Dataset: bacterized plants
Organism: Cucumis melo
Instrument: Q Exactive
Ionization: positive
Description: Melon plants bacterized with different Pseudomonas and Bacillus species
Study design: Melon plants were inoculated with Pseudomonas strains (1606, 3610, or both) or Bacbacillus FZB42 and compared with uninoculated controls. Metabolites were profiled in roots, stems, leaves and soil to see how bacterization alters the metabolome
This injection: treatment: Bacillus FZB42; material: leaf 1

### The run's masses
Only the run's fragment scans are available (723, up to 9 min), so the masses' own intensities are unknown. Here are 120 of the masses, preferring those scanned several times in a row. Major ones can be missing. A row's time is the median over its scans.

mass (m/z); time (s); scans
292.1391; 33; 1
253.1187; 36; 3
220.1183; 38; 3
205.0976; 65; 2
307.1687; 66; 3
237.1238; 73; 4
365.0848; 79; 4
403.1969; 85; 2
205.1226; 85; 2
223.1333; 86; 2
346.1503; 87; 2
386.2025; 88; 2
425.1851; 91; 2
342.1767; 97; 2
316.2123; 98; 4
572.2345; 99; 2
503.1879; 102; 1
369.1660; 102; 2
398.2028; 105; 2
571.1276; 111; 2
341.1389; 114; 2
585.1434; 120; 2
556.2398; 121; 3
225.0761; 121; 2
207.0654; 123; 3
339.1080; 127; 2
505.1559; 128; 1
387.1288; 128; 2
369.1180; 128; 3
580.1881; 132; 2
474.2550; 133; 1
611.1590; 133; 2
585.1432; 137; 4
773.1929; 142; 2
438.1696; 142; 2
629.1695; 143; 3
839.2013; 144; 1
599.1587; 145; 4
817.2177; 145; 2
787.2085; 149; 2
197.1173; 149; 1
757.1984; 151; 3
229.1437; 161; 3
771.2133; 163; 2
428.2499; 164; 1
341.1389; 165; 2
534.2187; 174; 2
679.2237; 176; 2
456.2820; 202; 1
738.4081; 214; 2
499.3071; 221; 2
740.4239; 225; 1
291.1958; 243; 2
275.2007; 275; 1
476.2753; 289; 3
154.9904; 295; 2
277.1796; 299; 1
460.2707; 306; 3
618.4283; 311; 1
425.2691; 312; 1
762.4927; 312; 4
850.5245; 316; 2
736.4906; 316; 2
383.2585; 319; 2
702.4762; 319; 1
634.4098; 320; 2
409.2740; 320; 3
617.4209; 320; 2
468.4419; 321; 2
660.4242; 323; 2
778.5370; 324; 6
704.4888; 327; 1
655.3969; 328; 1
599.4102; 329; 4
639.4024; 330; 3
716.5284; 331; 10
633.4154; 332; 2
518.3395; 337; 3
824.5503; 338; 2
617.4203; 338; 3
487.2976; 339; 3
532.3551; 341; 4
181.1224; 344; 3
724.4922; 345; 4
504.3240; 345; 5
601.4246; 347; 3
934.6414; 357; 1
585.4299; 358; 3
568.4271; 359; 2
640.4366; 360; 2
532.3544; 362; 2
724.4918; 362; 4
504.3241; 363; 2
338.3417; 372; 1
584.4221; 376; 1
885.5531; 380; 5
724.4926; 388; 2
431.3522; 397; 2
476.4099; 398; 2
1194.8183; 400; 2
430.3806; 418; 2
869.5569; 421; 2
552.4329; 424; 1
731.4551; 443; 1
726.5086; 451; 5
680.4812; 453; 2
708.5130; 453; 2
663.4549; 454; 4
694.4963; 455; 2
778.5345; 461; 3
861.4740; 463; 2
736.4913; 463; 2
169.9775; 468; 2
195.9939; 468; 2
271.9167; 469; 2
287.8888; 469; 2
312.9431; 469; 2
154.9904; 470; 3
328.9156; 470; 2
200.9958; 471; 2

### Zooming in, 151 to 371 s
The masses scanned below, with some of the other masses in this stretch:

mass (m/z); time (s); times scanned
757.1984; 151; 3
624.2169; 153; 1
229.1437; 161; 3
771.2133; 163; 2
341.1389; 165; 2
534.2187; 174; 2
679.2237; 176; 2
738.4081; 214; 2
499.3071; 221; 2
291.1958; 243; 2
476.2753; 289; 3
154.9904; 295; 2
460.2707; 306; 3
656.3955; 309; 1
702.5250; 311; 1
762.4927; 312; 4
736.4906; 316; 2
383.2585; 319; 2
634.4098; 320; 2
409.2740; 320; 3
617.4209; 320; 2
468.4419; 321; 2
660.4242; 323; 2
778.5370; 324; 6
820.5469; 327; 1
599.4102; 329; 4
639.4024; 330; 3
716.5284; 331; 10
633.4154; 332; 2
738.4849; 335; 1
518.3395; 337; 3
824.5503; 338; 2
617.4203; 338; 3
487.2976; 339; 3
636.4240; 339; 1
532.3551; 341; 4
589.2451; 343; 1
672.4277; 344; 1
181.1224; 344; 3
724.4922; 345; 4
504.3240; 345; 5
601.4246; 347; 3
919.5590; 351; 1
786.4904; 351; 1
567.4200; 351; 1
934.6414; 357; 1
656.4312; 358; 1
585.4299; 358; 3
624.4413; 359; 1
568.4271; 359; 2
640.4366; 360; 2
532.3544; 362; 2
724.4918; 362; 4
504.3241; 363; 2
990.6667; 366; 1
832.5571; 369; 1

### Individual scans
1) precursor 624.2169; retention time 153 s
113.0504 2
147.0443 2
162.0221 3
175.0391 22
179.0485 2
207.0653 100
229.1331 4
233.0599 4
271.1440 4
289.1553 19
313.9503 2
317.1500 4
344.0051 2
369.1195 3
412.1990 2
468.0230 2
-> Tentative composition C25H38NO17+. This ion alone may not settle the call.
Annotated peaks:
- 207.0653 = C11H11O4+
- 175.0391 = C10H7O3+

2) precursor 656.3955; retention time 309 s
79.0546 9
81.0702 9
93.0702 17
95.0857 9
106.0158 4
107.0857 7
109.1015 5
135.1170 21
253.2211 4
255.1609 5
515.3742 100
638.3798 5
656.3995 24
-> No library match. No confident formula. Fragments with one fitting formula: 135.1170 C10H15+, 107.0857 C8H11+, 95.0857 C7H11+, 93.0702 C7H9+, 81.0702 C6H9+, 79.0546 C6H7+.

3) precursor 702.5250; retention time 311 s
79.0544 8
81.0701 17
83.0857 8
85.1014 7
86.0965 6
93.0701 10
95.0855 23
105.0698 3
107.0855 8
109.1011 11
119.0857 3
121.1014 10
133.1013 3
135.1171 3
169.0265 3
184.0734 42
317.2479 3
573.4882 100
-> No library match. No confident formula. Fragments with one fitting formula: 121.1014 C9H13+, 109.1011 C8H13+, 107.0855 C8H11+, 95.0855 C7H11+, 93.0701 C7H9+, 86.0965 C5H12N+, 85.1014 C6H13+, 83.0857 C6H11+, 81.0701 C6H9+, 79.0544 C6H7+.

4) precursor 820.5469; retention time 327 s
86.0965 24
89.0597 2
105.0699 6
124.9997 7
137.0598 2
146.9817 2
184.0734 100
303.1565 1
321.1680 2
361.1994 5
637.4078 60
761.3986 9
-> Probably PC 38:7;O, C46H78NO9P, as [M+H]+.
Annotated peaks:
- 361.1994 = C14H34O8P+
- 184.0734 = C5H15NO4P+
- 124.9997 = C2H6O4P+
- 105.0699 = C8H9+
- 86.0965 = C5H12N+

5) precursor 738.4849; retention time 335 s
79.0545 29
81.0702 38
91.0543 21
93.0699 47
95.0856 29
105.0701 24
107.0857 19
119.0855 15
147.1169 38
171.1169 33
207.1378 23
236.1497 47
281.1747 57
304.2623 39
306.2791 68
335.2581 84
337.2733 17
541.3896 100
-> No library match. Tentative formulas, best first: C46H64N3O5+ 0.16. Fragments with one fitting formula: 171.1169 C13H15+, 147.1169 C11H15+, 119.0855 C9H11+, 107.0857 C8H11+, 105.0701 C8H9+, 95.0856 C7H11+, 93.0699 C7H9+, 91.0543 C7H7+, 81.0702 C6H9+, 79.0545 C6H7+. Often a marker: 91.0543 (benzyl or tropylium); isomers are possible.

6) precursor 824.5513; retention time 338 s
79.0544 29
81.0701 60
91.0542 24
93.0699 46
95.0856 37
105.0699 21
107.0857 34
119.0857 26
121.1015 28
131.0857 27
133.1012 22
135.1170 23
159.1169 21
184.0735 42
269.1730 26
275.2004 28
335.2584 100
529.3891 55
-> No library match. No confident formula. Fragments with one fitting formula: 159.1169 C12H15+, 135.1170 C10H15+, 133.1012 C10H13+, 131.0857 C10H11+, 121.1015 C9H13+, 119.0857 C9H11+, 107.0857 C8H11+, 105.0699 C8H9+, 95.0856 C7H11+, 93.0699 C7H9+, 91.0542 C7H7+, 81.0701 C6H9+, 79.0544 C6H7+. Often a marker: 91.0542 (benzyl or tropylium); isomers are possible.

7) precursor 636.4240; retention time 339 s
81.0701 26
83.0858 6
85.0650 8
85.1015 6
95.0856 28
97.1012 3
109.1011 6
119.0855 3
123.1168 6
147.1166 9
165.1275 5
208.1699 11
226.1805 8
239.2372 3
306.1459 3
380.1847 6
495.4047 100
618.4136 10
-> Tentatively the lipid PE 27:1;O (C32H62NO9P, [M+H]+).
Annotated peaks:
- 618.4136 = C32H61NO8P+ loss of H2O
- 495.4047 = C30H55O5+ loss of C2H8NO4P
- 380.1847 = C16H31NO7P+
- 226.1805 = C13H24NO2+
- 208.1699 = C13H22NO+
- 165.1275 = C11H17O+
- 147.1166 = C11H15+
- 123.1168 = C9H15+
- 109.1011 = C8H13+
- 95.0856 = C7H11+
- 85.1015 = C6H13+
- 85.0650 = C5H9O+
- 83.0858 = C6H11+
- 81.0701 = C6H9+

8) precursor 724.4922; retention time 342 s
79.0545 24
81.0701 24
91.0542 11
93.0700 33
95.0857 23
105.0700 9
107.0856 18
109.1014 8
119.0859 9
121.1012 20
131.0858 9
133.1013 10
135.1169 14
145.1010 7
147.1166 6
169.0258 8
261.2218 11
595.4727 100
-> Tentative composition C38H72NNaO8P+. This ion alone may not settle the call.
Annotated peaks:
- 595.4727 = C35H66NO4P+•
- 261.2218 = C18H29O+
- 147.1166 = C11H15+
- 145.1010 = C11H13+
- 135.1169 = C10H15+
- 133.1013 = C10H13+
- 131.0858 = C10H11+
- 121.1012 = C9H13+
- 119.0859 = C9H11+
- 109.1014 = C8H13+
- 107.0856 = C8H11+
- 105.0700 = C8H9+
- 95.0857 = C7H11+
- 93.0700 = C7H9+
- 91.0542 = C7H7+
- 81.0701 = C6H9+
- 79.0545 = C6H7+

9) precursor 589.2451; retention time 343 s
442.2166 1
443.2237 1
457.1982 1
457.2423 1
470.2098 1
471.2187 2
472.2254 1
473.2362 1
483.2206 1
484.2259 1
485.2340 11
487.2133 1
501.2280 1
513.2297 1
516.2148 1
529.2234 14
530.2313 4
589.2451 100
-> Tentative composition C35H33N4O5+.
Ranked candidates for C35H32N4O5 [M+H]+:
- C=CC1=C(C)c2cc3[nH]c(c(C=CC(=O)O)c3C)c3c4nc(cc5[nH]c(cc1n2)c(C)c5CC)C(C)=C4C(=O)C3C(=O)OC (27%)
- other (73%)
Annotated peaks:
- 589.2451 = precursor
- 529.2234 = C33H29N4O3+ loss of C2H4O2
- 513.2297 = C33H29N4O2+ loss of C2H4O3
- 501.2280 = C32H29N4O2+ loss of C3H4O3
- 487.2133 = C31H27N4O2+ loss of C4H6O3
- 471.2187 = C31H27N4O+ loss of C4H6O4
- 443.2237 = C30H27N4+ loss of C5H6O5
- 442.2166 = C32H28NO+ loss of C3H5N3O4

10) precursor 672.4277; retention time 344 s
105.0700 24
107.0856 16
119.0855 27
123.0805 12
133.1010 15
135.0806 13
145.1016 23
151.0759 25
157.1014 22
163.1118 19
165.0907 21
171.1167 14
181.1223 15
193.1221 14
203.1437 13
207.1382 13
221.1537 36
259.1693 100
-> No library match. Tentative formulas, best first: C42H58NO6+ 0.28. Fragments with one fitting formula: 171.1167 C13H15+, 163.1118 C11H15O+, 157.1014 C12H13+, 151.0759 C9H11O2+, 145.1016 C11H13+, 135.0806 C9H11O+, 133.1010 C10H13+, 123.0805 C8H11O+, 119.0855 C9H11+, 107.0856 C8H11+, 105.0700 C8H9+.

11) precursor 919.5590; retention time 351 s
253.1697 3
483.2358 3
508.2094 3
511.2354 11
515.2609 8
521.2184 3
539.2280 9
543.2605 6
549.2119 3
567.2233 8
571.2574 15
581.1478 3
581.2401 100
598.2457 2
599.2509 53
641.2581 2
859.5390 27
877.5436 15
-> Tentative composition C55H75N4O8+.
Annotated peaks:
- 859.5390 = C53H71N4O6+ loss of C2H4O2
- 599.2509 = C33H35N4O7+
- 581.2401 = C33H33N4O6+
- 567.2233 = C32H31N4O6+
- 543.2605 = C31H35N4O5+
- 539.2280 = C31H31N4O5+
- 511.2354 = C30H31N4O4+

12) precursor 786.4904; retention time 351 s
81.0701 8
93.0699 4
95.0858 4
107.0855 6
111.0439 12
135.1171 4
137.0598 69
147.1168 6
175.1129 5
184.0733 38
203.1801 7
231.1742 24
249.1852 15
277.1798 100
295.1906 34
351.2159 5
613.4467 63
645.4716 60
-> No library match. No confident formula. Mass differences fit C2H8NO4P to 645.4716. Fragments with one fitting formula: 147.1168 C11H15+, 111.0439 C6H7O2+, 107.0855 C8H11+, 81.0701 C6H9+.

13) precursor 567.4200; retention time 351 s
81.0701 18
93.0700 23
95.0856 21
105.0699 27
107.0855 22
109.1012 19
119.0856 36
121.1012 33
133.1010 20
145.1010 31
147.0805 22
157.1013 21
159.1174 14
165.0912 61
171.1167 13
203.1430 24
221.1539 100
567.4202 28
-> Ion C40H55O2+, likely [M+H]+ of C40H54O2; structure open. Class: Prenol lipids.
Ranked candidates for C40H54O2 [M+H]+:
- Diatoxanthin, CC(C#CC1=C(C)CC(O)CC1(C)C)=CC=CC(C)=CC=CC=C(C)C=CC=C(C)C=CC1=C(C)CC(O)CC1(C)C (7%)
- CC(C#CC1=C(C)CCCC1(C)C)=CC=CC(C)=CC=CC=C(C)C=CC=C(C)C=CC12OC(CC1(C)C)CC2(C)O (in silico) (3%)
- other (90%)
Annotated peaks:
- 567.4202 = precursor
- 221.1539 = C14H21O2+
- 203.1430 = C14H19O+
- 171.1167 = C13H15+
- 165.0912 = C10H13O2+
- 159.1174 = C12H15+
- 157.1013 = C12H13+
- 147.0805 = C10H11O+
- 145.1010 = C11H13+
- 133.1010 = C10H13+
- 121.1012 = C9H13+
- 119.0856 = C9H11+
- 109.1012 = C8H13+
- 107.0855 = C8H11+
- 105.0699 = C8H9+
- 95.0856 = C7H11+
- 93.0700 = C7H9+
- 81.0701 = C6H9+

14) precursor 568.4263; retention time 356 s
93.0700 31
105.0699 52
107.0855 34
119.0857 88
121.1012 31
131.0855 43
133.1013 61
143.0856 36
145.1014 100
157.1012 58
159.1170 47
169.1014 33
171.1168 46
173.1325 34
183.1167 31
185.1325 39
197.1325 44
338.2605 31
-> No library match. Tentative formulas, best first: C38H54N3O+ 0.31. Fragments with one fitting formula: 173.1325 C13H17+, 171.1168 C13H15+, 169.1014 C13H13+, 159.1170 C12H15+, 157.1012 C12H13+, 145.1014 C11H13+, 143.0856 C11H11+, 133.1013 C10H13+, 131.0855 C10H11+, 121.1012 C9H13+, 119.0857 C9H11+, 107.0855 C8H11+, 105.0699 C8H9+, 93.0700 C7H9+.

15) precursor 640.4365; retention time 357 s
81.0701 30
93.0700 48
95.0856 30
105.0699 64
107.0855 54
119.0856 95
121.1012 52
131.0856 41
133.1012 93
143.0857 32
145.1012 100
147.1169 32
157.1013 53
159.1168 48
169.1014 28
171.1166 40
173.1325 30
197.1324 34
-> Tentative composition C42H58NO4+.
Annotated peaks:
- 197.1324 = C15H17+
- 173.1325 = C13H17+
- 171.1166 = C13H15+
- 169.1014 = C13H13+
- 159.1168 = C12H15+
- 157.1013 = C12H13+
- 147.1169 = C11H15+
- 145.1012 = C11H13+
- 143.0857 = C11H11+
- 133.1012 = C10H13+
- 131.0856 = C10H11+
- 121.1012 = C9H13+
- 119.0856 = C9H11+
- 107.0855 = C8H11+
- 105.0699 = C8H9+
- 95.0856 = C7H11+
- 93.0700 = C7H9+
- 81.0701 = C6H9+

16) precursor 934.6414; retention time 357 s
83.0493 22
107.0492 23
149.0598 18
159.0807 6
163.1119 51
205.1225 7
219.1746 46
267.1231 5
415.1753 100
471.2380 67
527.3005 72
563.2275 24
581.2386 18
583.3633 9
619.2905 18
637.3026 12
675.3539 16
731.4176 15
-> [M+NH4]+ of C56H84O10, probably CC(C)(C)c1cc(CCC(=O)OCC(CO)(COC(=O)CCc2cc(C(C)(C)C)c(O)c(C(C)(C)C)c2)COC(=O)CCc2cc(C(C)(C)C)c(O)c(C(C)(C)C)c2)cc(C(C)(C)C)c1O.
Ranked candidates for C56H84O10 [M+NH4]+:
- CC(C)(C)c1cc(CCC(=O)OCC(CO)(COC(=O)CCc2cc(C(C)(C)C)c(O)c(C(C)(C)C)c2)COC(=O)CCc2cc(C(C)(C)C)c(O)c(C(C)(C)C)c2)cc(C(C)(C)C)c1O (75%)
- other (25%)
Annotated peaks:
- 637.3026 = C36H45O10+
- 583.3633 = C35H51O7+
- 581.2386 = C32H37O10+
- 527.3005 = C31H43O7+
- 471.2380 = C27H35O7+
- 415.1753 = C23H27O7+
- 267.1231 = C14H19O5+
- 219.1746 = C15H23O+ (*Cc1cc(C(C)(C)C)c(O)c(C(C)(C)C)c1)
- 205.1225 = C13H17O2+
- 163.1119 = C11H15O+
- 159.0807 = C11H11O+
- 149.0598 = C9H9O2+
- 107.0492 = C7H7O+ hydroxybenzyl
- 83.0493 = C5H7O+

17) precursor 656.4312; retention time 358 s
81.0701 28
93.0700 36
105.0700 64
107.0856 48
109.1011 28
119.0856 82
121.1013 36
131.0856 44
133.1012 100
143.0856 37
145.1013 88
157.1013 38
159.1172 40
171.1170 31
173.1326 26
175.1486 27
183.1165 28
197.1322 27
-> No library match. Tentative formulas, best first: C42H58NO5+ 0.57. If C42H58NO5+: assigned ions: 197.1322 C15H17+, 183.1165 C14H15+, 175.1486 C13H19+, 173.1326 C13H17+, 171.1170 C13H15+, 159.1172 C12H15+, 157.1013 C12H13+, 145.1013 C11H13+, 143.0856 C11H11+, 133.1012 C10H13+, 131.0856 C10H11+, 121.1013 C9H13+, 119.0856 C9H11+, 109.1011 C8H13+, 107.0856 C8H11+, 105.0700 C8H9+, 93.0700 C7H9+, 81.0701 C6H9+.

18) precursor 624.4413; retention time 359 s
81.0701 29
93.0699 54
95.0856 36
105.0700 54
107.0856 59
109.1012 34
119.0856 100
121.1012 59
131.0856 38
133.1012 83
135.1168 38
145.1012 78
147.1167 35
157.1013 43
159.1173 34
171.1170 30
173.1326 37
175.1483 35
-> Tentative composition C42H58NO3+.
Annotated peaks:
- 175.1483 = C13H19+
- 173.1326 = C13H17+
- 171.1170 = C13H15+
- 159.1173 = C12H15+
- 157.1013 = C12H13+
- 147.1167 = C11H15+
- 145.1012 = C11H13+
- 135.1168 = C10H15+
- 133.1012 = C10H13+
- 131.0856 = C10H11+
- 121.1012 = C9H13+
- 119.0856 = C9H11+
- 109.1012 = C8H13+
- 107.0856 = C8H11+
- 105.0700 = C8H9+
- 95.0856 = C7H11+
- 93.0699 = C7H9+
- 81.0701 = C6H9+

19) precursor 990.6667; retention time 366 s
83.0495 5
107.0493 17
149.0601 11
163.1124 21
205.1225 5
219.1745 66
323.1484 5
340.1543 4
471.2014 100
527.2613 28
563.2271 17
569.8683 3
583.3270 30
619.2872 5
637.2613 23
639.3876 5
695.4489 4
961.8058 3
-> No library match. No confident formula. Fragments with one fitting formula: 163.1124 C11H15O+, 107.0493 C7H7O+, 83.0495 C5H7O+.

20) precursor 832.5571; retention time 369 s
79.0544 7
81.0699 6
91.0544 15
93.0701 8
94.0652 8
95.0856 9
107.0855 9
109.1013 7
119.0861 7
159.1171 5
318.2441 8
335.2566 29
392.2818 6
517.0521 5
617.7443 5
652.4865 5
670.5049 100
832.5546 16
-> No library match. No confident formula. Mass differences fit C6H10O5 to 670.5049. Fragments with one fitting formula: 159.1171 C12H15+, 119.0861 C9H11+, 109.1013 C8H13+, 107.0855 C8H11+, 95.0856 C7H11+, 94.0652 C6H8N+, 93.0701 C7H9+, 91.0544 C7H7+, 81.0699 C6H9+, 79.0544 C6H7+. Often a marker: 91.0544 (benzyl or tropylium); isomers are possible.

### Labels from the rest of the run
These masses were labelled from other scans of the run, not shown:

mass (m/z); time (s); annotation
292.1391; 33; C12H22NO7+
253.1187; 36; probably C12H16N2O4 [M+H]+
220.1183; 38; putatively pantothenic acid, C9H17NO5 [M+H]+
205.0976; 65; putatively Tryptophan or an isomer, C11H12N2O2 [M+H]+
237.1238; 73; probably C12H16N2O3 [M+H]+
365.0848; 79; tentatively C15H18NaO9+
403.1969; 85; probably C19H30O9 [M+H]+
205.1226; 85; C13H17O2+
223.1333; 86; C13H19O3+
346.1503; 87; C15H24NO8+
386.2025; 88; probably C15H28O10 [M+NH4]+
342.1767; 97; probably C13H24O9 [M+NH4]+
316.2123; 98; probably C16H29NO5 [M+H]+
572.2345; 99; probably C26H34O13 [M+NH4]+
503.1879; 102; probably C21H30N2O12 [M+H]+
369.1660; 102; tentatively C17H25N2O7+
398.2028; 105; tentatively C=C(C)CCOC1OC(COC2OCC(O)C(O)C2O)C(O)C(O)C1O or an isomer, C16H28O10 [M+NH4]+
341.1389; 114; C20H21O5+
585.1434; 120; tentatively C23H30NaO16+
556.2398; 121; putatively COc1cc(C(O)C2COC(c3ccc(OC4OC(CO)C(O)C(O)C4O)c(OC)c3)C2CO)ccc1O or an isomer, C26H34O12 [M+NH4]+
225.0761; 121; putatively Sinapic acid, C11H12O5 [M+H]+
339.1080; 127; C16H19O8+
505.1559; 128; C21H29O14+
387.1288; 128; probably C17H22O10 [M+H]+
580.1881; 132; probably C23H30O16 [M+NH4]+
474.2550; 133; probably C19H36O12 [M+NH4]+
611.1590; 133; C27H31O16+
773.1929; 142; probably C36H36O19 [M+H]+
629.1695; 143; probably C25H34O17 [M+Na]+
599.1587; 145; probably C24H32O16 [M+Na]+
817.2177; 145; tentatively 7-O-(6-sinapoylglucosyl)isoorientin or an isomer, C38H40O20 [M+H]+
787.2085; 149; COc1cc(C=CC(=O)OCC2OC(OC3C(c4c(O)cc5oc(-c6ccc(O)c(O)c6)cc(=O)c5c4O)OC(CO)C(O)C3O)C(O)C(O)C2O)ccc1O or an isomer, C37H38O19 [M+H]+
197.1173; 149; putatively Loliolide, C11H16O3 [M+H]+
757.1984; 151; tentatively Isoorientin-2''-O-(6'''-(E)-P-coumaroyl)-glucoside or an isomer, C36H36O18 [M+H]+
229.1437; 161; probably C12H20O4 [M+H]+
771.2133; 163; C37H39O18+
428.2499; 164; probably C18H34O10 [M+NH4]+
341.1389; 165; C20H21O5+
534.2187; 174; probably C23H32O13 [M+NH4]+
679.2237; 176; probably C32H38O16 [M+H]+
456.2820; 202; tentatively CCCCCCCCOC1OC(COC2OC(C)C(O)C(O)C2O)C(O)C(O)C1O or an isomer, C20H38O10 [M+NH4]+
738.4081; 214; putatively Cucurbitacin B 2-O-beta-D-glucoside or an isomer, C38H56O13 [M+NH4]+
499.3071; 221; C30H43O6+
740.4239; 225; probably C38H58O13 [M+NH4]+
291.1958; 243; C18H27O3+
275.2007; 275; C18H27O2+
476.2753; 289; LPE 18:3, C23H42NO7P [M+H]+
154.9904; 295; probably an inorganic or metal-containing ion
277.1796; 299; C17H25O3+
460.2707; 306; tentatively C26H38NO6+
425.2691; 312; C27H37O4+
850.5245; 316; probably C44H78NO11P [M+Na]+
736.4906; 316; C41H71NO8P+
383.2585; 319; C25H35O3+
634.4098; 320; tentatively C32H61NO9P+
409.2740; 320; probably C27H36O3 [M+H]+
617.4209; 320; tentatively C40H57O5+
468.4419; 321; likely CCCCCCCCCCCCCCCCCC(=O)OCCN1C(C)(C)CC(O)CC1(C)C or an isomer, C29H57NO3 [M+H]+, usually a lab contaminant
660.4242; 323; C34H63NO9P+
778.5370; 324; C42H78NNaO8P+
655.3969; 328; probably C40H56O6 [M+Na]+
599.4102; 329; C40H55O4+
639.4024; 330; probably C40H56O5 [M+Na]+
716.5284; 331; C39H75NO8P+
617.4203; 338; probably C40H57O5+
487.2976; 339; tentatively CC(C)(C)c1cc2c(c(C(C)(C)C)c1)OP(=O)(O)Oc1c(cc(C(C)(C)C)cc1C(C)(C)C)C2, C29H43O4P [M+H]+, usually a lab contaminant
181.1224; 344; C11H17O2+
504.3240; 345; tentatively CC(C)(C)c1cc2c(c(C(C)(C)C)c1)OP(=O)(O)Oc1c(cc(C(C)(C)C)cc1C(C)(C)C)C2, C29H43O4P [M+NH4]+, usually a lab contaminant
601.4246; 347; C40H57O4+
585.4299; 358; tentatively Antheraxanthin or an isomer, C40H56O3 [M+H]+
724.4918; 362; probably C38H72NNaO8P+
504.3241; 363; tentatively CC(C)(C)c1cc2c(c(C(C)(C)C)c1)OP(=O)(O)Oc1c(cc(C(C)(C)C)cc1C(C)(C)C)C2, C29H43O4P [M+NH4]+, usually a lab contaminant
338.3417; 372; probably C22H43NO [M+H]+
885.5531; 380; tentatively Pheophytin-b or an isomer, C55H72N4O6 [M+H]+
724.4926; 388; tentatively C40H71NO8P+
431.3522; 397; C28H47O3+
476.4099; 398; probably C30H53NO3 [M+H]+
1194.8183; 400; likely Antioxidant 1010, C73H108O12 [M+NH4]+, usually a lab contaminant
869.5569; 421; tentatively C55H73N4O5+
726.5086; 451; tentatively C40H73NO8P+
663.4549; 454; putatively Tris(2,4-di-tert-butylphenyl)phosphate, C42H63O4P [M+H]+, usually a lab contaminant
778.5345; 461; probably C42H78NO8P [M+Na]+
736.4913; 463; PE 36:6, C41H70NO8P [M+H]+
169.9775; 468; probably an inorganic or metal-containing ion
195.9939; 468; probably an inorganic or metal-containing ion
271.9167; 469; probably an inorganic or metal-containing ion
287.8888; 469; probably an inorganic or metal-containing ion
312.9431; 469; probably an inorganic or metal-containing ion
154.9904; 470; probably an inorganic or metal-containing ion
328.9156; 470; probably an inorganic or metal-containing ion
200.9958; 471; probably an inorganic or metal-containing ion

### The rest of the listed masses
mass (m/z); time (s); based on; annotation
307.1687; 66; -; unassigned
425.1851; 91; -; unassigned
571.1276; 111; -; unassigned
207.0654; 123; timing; probably [M+H-H2O]+ of the molecule that gives 225.0761 (putatively Sinapic acid)
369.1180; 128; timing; probably [M+H-H2O]+ of the molecule that gives 387.1288 (C17H22O10)
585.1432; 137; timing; probably [M+Na]+ of the molecule that gives 580.1881 (C23H30O16)
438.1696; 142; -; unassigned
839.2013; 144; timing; probably [M+Na]+ of the molecule that gives 817.2177 (tentatively 7-O-(6-sinapoylglucosyl)isoorientin or an isomer)
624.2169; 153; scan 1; tentatively C25H38NO17+
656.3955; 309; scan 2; unassigned
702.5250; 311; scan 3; unassigned
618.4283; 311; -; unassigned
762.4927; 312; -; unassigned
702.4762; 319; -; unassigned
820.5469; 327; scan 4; likely PC 38:7;O, C46H78NO9P [M+H]+
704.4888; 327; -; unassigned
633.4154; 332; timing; probably [M+H]+ of the molecule that gives 655.3969 (C40H56O6)
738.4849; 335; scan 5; unassigned
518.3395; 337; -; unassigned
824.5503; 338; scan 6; unassigned
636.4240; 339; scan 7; tentatively PE 27:1;O, C32H62NO9P [M+H]+
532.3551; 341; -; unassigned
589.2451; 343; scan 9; tentatively C35H33N4O5+
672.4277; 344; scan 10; unassigned
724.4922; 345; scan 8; tentatively C38H72NNaO8P+
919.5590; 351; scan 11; tentatively C55H75N4O8+
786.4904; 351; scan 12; unassigned
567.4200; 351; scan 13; probably C40H54O2 [M+H]+
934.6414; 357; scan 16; likely CC(C)(C)c1cc(CCC(=O)OCC(CO)(COC(=O)CCc2cc(C(C)(C)C)c(O)c(C(C)(C)C)c2)COC(=O)CCc2cc(C(C)(C)C)c(O)c(C(C)(C)C)c2)cc(C(C)(C)C)c1O, C56H84O10 [M+NH4]+, usually a lab contaminant
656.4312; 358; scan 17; unassigned
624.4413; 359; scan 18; tentatively C42H58NO3+
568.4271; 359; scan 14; unassigned
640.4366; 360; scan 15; tentatively C42H58NO4+
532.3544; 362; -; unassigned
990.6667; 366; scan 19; unassigned
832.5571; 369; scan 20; unassigned
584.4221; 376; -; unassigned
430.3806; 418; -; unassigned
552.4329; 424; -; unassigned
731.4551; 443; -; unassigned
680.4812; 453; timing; probably [M+NH4]+ of the molecule that gives 663.4549 (putatively Tris(2,4-di-tert-butylphenyl)phosphate), usually a lab contaminant
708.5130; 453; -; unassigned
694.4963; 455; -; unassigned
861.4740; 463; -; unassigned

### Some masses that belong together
- At 121 s, 2 masses probably come from one molecule, putatively Sinapic acid (C11H12O5): 225.0761 [M+H]+ and 207.0654 [M+H-H2O]+.
- At 128 s, 2 masses probably come from one molecule, C17H22O10: 387.1288 [M+H]+ and 369.1180 [M+H-H2O]+.
- At 132 s, 2 masses probably come from one molecule, C23H30O16: 580.1881 [M+NH4]+ and 585.1432 [M+Na]+.
- At 145 s, 2 masses probably come from one molecule, tentatively 7-O-(6-sinapoylglucosyl)isoorientin or an isomer (C38H40O20): 817.2177 [M+H]+ and 839.2013 [M+Na]+.
- At 328 s, 2 masses probably come from one molecule, C40H56O6: 655.3969 [M+Na]+ and 633.4154 [M+H]+.
- At 454 s, 2 masses probably come from one molecule, putatively Tris(2,4-di-tert-butylphenyl)phosphate (C42H63O4P), usually a lab contaminant: 663.4549 [M+H]+ and 680.4812 [M+NH4]+.